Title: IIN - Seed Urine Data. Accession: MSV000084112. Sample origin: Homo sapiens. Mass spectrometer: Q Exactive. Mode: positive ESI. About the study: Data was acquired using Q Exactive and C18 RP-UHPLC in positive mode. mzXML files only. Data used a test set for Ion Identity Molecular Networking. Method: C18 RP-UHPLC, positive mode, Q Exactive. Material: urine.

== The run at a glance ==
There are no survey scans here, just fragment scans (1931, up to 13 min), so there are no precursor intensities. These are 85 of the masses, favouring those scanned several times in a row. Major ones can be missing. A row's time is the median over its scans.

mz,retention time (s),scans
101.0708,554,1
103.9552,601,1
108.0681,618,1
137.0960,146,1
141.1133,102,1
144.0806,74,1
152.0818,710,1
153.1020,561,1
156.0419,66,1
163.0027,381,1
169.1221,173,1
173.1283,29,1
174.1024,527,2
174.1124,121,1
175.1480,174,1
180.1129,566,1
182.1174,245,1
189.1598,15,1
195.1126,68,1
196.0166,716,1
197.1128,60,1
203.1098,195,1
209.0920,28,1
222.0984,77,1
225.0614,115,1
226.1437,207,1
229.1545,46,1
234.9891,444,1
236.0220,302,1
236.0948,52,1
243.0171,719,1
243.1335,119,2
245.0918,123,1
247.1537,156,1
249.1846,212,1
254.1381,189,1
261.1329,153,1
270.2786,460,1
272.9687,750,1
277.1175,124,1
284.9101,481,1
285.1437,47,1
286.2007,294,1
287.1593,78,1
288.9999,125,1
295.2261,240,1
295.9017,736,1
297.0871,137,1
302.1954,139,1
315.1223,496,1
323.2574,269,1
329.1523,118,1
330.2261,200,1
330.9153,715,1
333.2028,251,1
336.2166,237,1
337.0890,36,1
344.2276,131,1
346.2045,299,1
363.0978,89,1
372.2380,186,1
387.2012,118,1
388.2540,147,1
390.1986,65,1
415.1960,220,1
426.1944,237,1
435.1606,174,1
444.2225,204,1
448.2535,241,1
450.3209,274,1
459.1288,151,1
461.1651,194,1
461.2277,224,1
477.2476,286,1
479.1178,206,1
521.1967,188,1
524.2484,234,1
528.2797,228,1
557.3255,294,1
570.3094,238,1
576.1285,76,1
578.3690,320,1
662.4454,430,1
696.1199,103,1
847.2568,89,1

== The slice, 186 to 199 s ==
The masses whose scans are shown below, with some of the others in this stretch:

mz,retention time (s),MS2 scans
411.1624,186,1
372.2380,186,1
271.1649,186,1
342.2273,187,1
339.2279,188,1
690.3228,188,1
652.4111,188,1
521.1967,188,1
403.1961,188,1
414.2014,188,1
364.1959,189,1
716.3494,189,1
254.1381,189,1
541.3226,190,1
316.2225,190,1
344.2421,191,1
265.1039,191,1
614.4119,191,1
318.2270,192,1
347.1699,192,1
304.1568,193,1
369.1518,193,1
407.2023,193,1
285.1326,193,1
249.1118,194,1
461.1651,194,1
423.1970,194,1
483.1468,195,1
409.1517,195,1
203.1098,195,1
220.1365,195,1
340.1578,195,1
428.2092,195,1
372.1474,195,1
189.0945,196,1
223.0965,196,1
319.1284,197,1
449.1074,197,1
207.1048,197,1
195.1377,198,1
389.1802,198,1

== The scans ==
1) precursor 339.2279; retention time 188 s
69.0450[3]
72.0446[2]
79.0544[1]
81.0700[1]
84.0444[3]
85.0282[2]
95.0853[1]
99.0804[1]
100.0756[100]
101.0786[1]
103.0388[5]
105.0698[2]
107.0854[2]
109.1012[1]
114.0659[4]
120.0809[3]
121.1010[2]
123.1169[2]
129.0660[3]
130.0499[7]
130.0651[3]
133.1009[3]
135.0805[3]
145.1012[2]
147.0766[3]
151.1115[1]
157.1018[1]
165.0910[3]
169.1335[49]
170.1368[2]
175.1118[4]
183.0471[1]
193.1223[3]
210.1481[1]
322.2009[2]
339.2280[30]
Best ion formula, uncertain: C18H31N2O4+.
Fragment ions:
100.0756: C5H10NO+
103.0388: C4H7O3+
130.0499: C5H8NO3+
169.1335: C9H17N2O+ (C9H14O3 lost)
339.2280: C18H31N2O4+ (precursor)

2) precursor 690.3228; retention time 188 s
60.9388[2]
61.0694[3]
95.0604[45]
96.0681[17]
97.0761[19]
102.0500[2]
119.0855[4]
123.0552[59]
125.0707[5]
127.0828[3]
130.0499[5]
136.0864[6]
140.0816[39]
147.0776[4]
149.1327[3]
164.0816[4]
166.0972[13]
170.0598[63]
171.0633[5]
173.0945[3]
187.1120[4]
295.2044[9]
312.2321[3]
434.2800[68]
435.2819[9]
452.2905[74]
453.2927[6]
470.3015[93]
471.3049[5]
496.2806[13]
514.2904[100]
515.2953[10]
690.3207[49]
Precursor loses C6H8O6 to 514.2904. By mass alone: 166.0972 C8H12N3O+, 140.0816 C6H10N3O+, 136.0864 C7H10N3+, 123.0552 C6H7N2O+, 97.0761 C5H9N2+, 95.0604 C5H7N2+.

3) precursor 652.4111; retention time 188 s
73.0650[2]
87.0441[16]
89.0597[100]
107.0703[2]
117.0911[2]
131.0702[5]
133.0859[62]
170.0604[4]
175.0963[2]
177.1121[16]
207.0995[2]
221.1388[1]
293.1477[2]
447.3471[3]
Level 3: C28H58O15 | [M+NH4]+ | HO-PEG14-OH or isomer | OCCOCCOCCOCCOCCOCCOCCOCCOCCOCCOCCOCCOCCOCCO.
Fragment ions:
73.0650: C4H9O+
87.0441: C4H7O2+
89.0597: C4H9O2+
117.0911: C6H13O2+
131.0702: C6H11O3+
133.0859: C6H13O3+
175.0963: C8H15O4+
177.1121: C8H17O4+
221.1388: C10H21O5+

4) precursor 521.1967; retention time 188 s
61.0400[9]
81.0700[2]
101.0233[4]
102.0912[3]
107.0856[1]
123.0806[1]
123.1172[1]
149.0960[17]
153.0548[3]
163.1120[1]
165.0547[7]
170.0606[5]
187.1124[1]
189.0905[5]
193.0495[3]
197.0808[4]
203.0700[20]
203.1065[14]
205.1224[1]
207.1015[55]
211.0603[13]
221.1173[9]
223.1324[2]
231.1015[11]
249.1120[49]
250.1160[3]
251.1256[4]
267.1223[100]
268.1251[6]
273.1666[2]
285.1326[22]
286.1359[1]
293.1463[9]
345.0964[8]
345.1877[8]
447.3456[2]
Tentative formulas, best first: C21H33N2O13+ 0.84. If C21H33N2O13+: assigned product ions: 345.0964 C18H17O7+, 285.1326 C14H21O6+, 267.1223 C14H19O5+, 249.1120 C14H17O4+, 231.1015 C14H15O3+, 221.1173 C13H17O3+, 211.0603 C10H11O5+, 207.1015 C12H15O3+, 203.1065 C13H15O2+, 203.0700 C12H11O3+, 189.0905 C12H13O2+, 170.0606 C11H8NO+, 165.0547 C9H9O3+, 149.0960 C10H13O+.

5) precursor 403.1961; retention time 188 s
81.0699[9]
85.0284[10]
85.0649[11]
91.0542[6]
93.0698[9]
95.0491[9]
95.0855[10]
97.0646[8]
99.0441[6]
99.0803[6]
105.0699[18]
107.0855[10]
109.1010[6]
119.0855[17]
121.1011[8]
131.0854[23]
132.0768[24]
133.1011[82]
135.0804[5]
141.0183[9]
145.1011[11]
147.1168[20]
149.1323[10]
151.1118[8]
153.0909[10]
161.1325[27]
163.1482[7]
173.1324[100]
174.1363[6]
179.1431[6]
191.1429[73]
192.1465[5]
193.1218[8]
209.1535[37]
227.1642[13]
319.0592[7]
Level 3: related to the [M+H-H2O]+ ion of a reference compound, CC(=O)CCC1=C(C)C(OC2OC(CO)C(O)C(O)C2O)C(O)CC1(C)C, with +O2 (+31.9898 Da). That gives C19H31O9+. Treat the relationship as a lead only.
Fragment ions:
81.0699: C6H9+
85.0284: C4H5O2+
91.0542: C7H7+
93.0698: C7H9+
95.0491: C6H7O+
95.0855: C7H11+
97.0646: C6H9O+
105.0699: C8H9+
107.0855: C8H11+
109.1010: C8H13+
119.0855: C9H11+
121.1011: C9H13+
131.0854: C10H11+
133.1011: C10H13+
135.0804: C9H11O+
141.0183: C6H5O4+
145.1011: C11H13+
147.1168: C11H15+
149.1323: C11H17+
151.1118: C10H15O+
153.0909: C9H13O2+
163.1482: C12H19+
173.1324: C13H17+
191.1429: C13H19O+
209.1535: C13H21O2+ (C6H10O7 lost)

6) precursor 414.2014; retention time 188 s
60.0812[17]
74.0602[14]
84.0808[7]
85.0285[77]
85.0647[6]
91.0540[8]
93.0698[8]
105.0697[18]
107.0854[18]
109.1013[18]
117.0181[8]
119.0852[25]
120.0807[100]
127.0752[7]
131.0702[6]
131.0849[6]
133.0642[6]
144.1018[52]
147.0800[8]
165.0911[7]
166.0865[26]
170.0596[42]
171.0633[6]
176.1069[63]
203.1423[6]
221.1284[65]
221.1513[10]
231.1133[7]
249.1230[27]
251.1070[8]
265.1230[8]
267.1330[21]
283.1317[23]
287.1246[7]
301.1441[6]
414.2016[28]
Tentatively Phe-Thr-Phe, CC(O)C(NC(=O)C(N)Cc1ccccc1)C(=O)NC(Cc1ccccc1)C(=O)O or a related isomer (C22H27N3O5, [M+H]+). Class: Polypeptides.
Chance of each structure for C22H27N3O5 [M+H]+:
Phe-Thr-Phe, CC(O)C(NC(=O)C(N)Cc1ccccc1)C(=O)NC(Cc1ccccc1)C(=O)O: 0.37
Thr-Phe-Phe, CC(O)C(N)C(=O)NC(Cc1ccccc1)C(=O)NC(Cc1ccccc1)C(=O)O: 0.06
not listed: 0.57
Fragment ions:
60.0812: C3H10N+
74.0602: C3H8NO+
84.0808: C5H10N+
85.0285: C4H5O2+
85.0647: C5H9O+
91.0540: C7H7+
93.0698: C7H9+
105.0697: C8H9+
107.0854: C8H11+
109.1013: C8H13+
117.0181: C4H5O4+
119.0852: C9H11+
120.0807: C8H10N+
127.0752: C7H11O2+
131.0702: C6H11O3+
131.0849: C10H11+
133.0642: C9H9O+
144.1018: C7H14NO2+
147.0800: C10H11O+
165.0911: C10H13O2+
166.0865: C9H12NO2+
170.0596: C11H8NO+
176.1069: C11H14NO+
203.1423: C14H19O+
221.1284: C12H17N2O2+ (C10H11NO3 lost)
221.1513: C12H19N3O+•
231.1133: C13H15N2O2+ (C9H13NO3 lost)
249.1230: C13H17N2O3+ (C9H11NO2 lost)
251.1070: C17H15O2+ (C5H13N3O3 lost)
265.1230: C18H17O2+ (C4H11N3O3 lost)
267.1330: C13H19N2O4+ (C9H9NO lost)
301.1441: C18H21O4+ (C4H7N3O lost)
414.2016: C22H28N3O5+ (precursor)

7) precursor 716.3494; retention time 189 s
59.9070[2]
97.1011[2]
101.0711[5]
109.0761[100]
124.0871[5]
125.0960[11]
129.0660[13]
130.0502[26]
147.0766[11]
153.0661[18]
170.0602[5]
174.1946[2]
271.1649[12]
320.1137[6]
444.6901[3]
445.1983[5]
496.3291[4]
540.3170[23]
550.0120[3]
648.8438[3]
Precursor loses C6H8O6 to 540.3170. By mass alone: 153.0661 C7H9N2O2+, 147.0766 C5H11N2O3+, 130.0502 C5H8NO3+, 129.0660 C5H9N2O2+, 125.0960 C8H13O+, 124.0871 C6H10N3+, 109.0761 C6H9N2+.

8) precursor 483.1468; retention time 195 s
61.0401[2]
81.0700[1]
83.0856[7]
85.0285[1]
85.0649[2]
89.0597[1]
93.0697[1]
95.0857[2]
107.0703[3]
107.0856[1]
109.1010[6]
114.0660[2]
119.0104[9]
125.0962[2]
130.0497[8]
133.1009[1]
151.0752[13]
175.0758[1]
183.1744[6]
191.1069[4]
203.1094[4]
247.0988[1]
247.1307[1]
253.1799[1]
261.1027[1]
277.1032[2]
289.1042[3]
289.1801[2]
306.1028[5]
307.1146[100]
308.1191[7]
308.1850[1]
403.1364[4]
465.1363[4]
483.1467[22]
C20H28NaO12+; most likely C20H28O12 as [M+Na]+. No structure assigned.
Fragment ions:
83.0856: C6H11+
109.1010: C8H13+
119.0104: C5H4NaO2+
151.0752: C9H11O2+
183.1744: C12H23O+
191.1069: C12H15O2+
307.1146: C14H20NaO6+ (C6H8O6 lost)
465.1363: C20H26NaO11+ (H2O lost)
483.1467: C20H28NaO12+ (precursor)

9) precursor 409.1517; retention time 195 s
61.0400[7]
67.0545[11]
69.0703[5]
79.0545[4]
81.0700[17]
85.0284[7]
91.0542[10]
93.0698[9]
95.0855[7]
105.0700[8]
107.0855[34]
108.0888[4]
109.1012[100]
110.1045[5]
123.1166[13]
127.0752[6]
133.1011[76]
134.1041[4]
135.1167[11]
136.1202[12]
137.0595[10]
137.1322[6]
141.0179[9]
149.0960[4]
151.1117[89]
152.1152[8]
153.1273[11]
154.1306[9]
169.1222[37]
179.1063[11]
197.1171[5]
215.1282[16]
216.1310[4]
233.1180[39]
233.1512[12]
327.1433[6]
Tentative formulas, best first: C17H29O9S+ 0.79. If C17H29O9S+: assigned product ions: 327.1433 C16H23O7+, 233.1180 C14H17O3+, 215.1282 C11H19O4+, 197.1171 C11H17O3+, 179.1063 C11H15O2+, 169.1222 C10H17O2+, 153.1273 C10H17O+, 151.1117 C10H15O+, 141.0179 C6H5O4+, 137.1322 C10H17+, 137.0595 C8H9O2+, 135.1167 C10H15+, 133.1011 C10H13+, 127.0752 C7H11O2+, 123.1166 C9H15+, 109.1012 C8H13+, 107.0855 C8H11+, 105.0700 C8H9+, 95.0855 C7H11+, 93.0698 C7H9+, 91.0542 C7H7+, 85.0284 C4H5O2+, 81.0700 C6H9+, 79.0545 C6H7+, 69.0703 C5H9+, 67.0545 C5H7+.

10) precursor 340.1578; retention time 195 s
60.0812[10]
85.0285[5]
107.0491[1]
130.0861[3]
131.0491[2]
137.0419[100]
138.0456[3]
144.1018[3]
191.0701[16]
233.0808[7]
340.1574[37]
C17H26NO4S+; most likely C17H26NO4S as [M]+. No structure assigned.
Chance of each structure for C17H26NO4S [M]+:
CSC(CC(=O)OC(CC(=O)O)C[N+](C)(C)C)c1ccccc1 (in silico): 0.16
not listed: 0.84
Fragment ions:
60.0812: C3H10N+
85.0285: C4H5O2+
137.0419: C8H9S+
191.0701: C11H11O3+ (C6H15NOS lost)
233.0808: C13H13O4+
340.1574: C17H26NO4S+ (precursor)

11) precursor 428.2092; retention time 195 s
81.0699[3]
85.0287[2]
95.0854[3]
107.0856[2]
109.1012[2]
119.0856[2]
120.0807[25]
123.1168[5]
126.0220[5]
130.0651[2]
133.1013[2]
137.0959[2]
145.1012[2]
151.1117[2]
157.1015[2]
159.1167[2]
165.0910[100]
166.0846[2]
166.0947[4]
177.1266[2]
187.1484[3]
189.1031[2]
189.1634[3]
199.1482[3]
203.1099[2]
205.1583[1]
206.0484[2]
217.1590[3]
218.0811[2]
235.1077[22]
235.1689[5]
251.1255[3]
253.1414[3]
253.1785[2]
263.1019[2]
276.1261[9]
C21H34NO6S+; most likely C21H33NO6S as [M+H]+. No structure assigned.
Chance of each structure for C21H33NO6S [M+H]+:
Cc1c(C)c2c(c(C)c1O)CCC(C)(CCCC(C)C(=O)NCCS(=O)(=O)O)O2 (in silico): 0.12
not listed: 0.88
Fragment ions:
120.0807: C8H10N+
123.1168: C9H15+
126.0220: C2H8NO3S+
165.0910: C10H13O2+
235.1689: C15H23O2+ (C6H11NO4S lost)
276.1261: C12H22NO4S+ (C9H12O2 lost)

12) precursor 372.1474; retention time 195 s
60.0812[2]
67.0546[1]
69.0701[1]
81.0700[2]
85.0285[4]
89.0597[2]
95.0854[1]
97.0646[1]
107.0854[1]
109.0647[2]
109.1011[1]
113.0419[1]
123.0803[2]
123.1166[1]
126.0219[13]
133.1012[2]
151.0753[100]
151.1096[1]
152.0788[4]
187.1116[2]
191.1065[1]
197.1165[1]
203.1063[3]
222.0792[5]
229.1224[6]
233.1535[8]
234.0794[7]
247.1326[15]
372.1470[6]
C17H26NO6S+; most likely C17H25NO6S as [M+H]+. No structure assigned. Class: Benzopyrans.
Chance of each structure for C17H25NO6S [M+H]+:
Cc1c(O)cc2c(c1C)OC(C)(CCC(=O)NCCS(=O)(=O)O)CC2 (in silico): 0.21
not listed: 0.79
Fragment ions:
85.0285: C4H5O2+
126.0219: C2H8NO3S+
151.0753: C9H11O2+
222.0792: C8H16NO4S+ (C9H10O2 lost)
229.1224: C15H17O2+
233.1535: C15H21O2+ (C2H5NO4S lost)
234.0794: C9H16NO4S+ (C8H10O2 lost)
247.1326: C15H19O3+ (C2H7NO3S lost)
372.1470: C17H26NO6S+ (precursor)

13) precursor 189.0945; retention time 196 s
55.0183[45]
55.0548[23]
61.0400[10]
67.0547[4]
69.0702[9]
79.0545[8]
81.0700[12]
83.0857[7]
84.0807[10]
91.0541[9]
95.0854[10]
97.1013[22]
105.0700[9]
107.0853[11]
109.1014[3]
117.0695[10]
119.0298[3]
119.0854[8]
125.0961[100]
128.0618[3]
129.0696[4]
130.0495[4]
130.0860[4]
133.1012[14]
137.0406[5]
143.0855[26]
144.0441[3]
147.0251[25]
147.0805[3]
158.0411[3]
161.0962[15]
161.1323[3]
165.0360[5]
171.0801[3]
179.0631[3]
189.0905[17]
By mass alone: 125.0961 C8H13O+, 97.1013 C7H13+, 95.0854 C7H11+, 83.0857 C6H11+, 81.0700 C6H9+, 69.0702 C5H9+, 55.0548 C4H7+, 55.0183 C3H3O+.

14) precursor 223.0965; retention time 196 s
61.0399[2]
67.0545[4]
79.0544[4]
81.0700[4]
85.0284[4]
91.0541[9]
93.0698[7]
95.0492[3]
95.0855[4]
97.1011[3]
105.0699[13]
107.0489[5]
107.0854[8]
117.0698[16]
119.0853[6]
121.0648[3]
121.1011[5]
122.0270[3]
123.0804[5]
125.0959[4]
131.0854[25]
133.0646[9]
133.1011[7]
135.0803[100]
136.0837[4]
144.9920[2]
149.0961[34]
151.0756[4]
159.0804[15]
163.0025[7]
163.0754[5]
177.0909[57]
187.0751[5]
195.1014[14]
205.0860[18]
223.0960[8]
Level 3: related to the [M+H]+ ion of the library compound, CC(C(=O)O)=C1CCC2(C)CCC(=O)C(C)C2C1=O, with -C3H6 (-42.0470 Da). Likely C12H14O4, observed as [M+H]+. The formula is firmer than the structure.
Fragment ions:
79.0544: C6H7+ (C6H8O4 lost)
81.0700: C6H9+ (C6H6O4 lost)
91.0541: C7H7+ (C5H8O4 lost)
93.0698: C7H9+ (C5H6O4 lost)
95.0492: C6H7O+ (C6H8O3 lost)
95.0855: C7H11+ (C5H4O4 lost)
105.0699: C8H9+ (C4H6O4 lost)
107.0489: C7H7O+ (C5H8O3 lost)
107.0854: C8H11+ (C4H4O4 lost)
117.0698: C9H9+ (C3H6O4 lost)
119.0853: C9H11+ (C3H4O4 lost)
121.0648: C8H9O+ (C4H6O3 lost)
121.1011: C9H13+ (C3H2O4 lost)
123.0804: C8H11O+ (C4H4O3 lost)
131.0854: C10H11+ (C2H4O4 lost)
133.0646: C9H9O+ (C3H6O3 lost)
133.1011: C10H13+ (C2H2O4 lost)
135.0803: C9H11O+ (C3H4O3 lost)
149.0961: C10H13O+ (C2H2O3 lost)
151.0756: C9H11O2+ (C3H4O2 lost)
159.0804: C11H11O+ (CH2O2 + H2O lost)
163.0754: C10H11O2+ (C2H4O2 lost)
177.0909: C11H13O2+ (CH2O2 lost)
187.0751: C12H11O2+ (2 H2O lost)
195.1014: C11H15O3+ (CO lost)
205.0860: C12H13O3+ (H2O lost)
223.0960: C12H15O4+ (precursor)

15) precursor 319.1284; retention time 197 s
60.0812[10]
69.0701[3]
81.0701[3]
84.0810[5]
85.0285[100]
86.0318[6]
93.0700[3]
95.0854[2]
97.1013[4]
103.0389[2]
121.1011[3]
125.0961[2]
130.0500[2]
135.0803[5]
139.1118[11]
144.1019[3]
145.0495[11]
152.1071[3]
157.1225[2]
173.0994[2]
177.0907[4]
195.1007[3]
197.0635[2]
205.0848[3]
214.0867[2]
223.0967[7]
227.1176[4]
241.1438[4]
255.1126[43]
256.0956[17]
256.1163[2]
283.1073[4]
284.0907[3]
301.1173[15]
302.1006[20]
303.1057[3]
Best ion formula, uncertain: C16H19N2O5+.
Fragment ions:
60.0812: C3H10N+
84.0810: C5H10N+
85.0285: C4H5O2+
135.0803: C9H11O+ (C7H8N2O4 lost)
139.1118: C9H15O+ (C7H4N2O4 lost)
145.0495: C6H9O4+ (C10H10N2O lost)
223.0967: C12H15O4+ (C4H4N2O lost)
255.1126: C15H15N2O2+ (CH2O2 + H2O lost)
283.1073: C16H15N2O3+ (2 H2O lost)
301.1173: C16H17N2O4+ (H2O lost)

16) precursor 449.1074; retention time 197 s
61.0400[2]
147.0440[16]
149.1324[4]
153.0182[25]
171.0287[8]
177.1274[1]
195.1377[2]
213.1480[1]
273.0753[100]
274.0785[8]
The ion is C21H21O11+. Class: Flavonoids.
Fragment ions:
147.0440: C9H7O2+
153.0182: C7H5O4+
171.0287: C7H7O5+
273.0753: C15H13O5+ (C6H8O6 lost)

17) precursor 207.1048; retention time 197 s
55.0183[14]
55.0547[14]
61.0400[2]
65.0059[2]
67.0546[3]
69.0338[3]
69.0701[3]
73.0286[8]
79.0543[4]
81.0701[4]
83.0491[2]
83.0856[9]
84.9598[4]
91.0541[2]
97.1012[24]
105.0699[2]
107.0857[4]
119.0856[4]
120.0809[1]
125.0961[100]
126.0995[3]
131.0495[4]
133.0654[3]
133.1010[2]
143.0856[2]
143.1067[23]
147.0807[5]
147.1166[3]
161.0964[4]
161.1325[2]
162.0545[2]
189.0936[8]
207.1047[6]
The ion is C9H19O3S+.
Fragment ions:
55.0183: C3H3O+
55.0547: C4H7+ (C5H12O3S lost)
73.0286: C3H5O2+ (C6H14OS lost)
79.0543: C6H7+
83.0856: C6H11+ (C3H8O3S lost)
97.1012: C7H13+ (C2H6O3S lost)
107.0857: C8H11+
119.0856: C9H11+
125.0961: C8H13O+
143.1067: C8H15O2+ (CH4OS lost)
189.0936: C9H17O2S+ (H2O lost)
207.1047: C9H19O3S+ (precursor)

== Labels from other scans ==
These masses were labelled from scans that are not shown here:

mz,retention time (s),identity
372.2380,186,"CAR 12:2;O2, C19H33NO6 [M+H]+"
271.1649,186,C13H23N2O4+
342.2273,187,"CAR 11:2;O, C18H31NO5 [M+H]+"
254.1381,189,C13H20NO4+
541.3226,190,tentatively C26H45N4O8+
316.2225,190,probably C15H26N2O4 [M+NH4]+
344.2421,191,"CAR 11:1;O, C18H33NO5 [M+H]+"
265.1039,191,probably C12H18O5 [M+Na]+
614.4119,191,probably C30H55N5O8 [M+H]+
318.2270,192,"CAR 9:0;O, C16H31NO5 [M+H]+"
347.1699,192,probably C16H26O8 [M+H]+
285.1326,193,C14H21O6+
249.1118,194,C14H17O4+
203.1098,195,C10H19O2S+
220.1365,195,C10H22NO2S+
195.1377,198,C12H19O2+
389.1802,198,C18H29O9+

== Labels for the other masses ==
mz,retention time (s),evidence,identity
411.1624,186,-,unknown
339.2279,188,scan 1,tentatively C18H31N2O4+
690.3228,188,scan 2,unknown
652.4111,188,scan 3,"tentatively HO-PEG14-OH or an isomer, C28H58O15 [M+NH4]+, usually a lab contaminant"
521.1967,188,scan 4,unknown
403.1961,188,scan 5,C19H31O9+
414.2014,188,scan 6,"tentatively Phe-Thr-Phe or an isomer, C22H27N3O5 [M+H]+"
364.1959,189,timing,probably [M+NH4]+ of the molecule that gives 347.1699 (C16H26O8)
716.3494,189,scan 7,unknown
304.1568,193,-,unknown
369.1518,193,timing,probably [M+Na]+ of the molecule that gives 347.1699 (C16H26O8)
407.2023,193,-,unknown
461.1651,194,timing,probably [M+H]+ of the molecule that gives 483.1468 (C20H28O12)
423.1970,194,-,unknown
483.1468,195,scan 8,probably C20H28O12 [M+Na]+
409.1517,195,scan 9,unknown
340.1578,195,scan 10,probably C17H26NO4S [M]+
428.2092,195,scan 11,probably C21H33NO6S [M+H]+
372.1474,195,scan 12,probably C17H25NO6S [M+H]+
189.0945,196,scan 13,unknown
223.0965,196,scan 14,probably C12H14O4 [M+H]+
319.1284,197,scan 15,tentatively C16H19N2O5+
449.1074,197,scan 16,C21H21O11+
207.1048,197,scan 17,C9H19O3S+

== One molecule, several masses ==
- At 192 s, 3 masses probably come from one molecule, C16H26O8: 347.1699 [M+H]+, 369.1518 [M+Na]+ and 364.1959 [M+NH4]+.
- At 195 s, 2 masses probably come from one molecule, C20H28O12: 483.1468 [M+Na]+ and 461.1651 [M+H]+.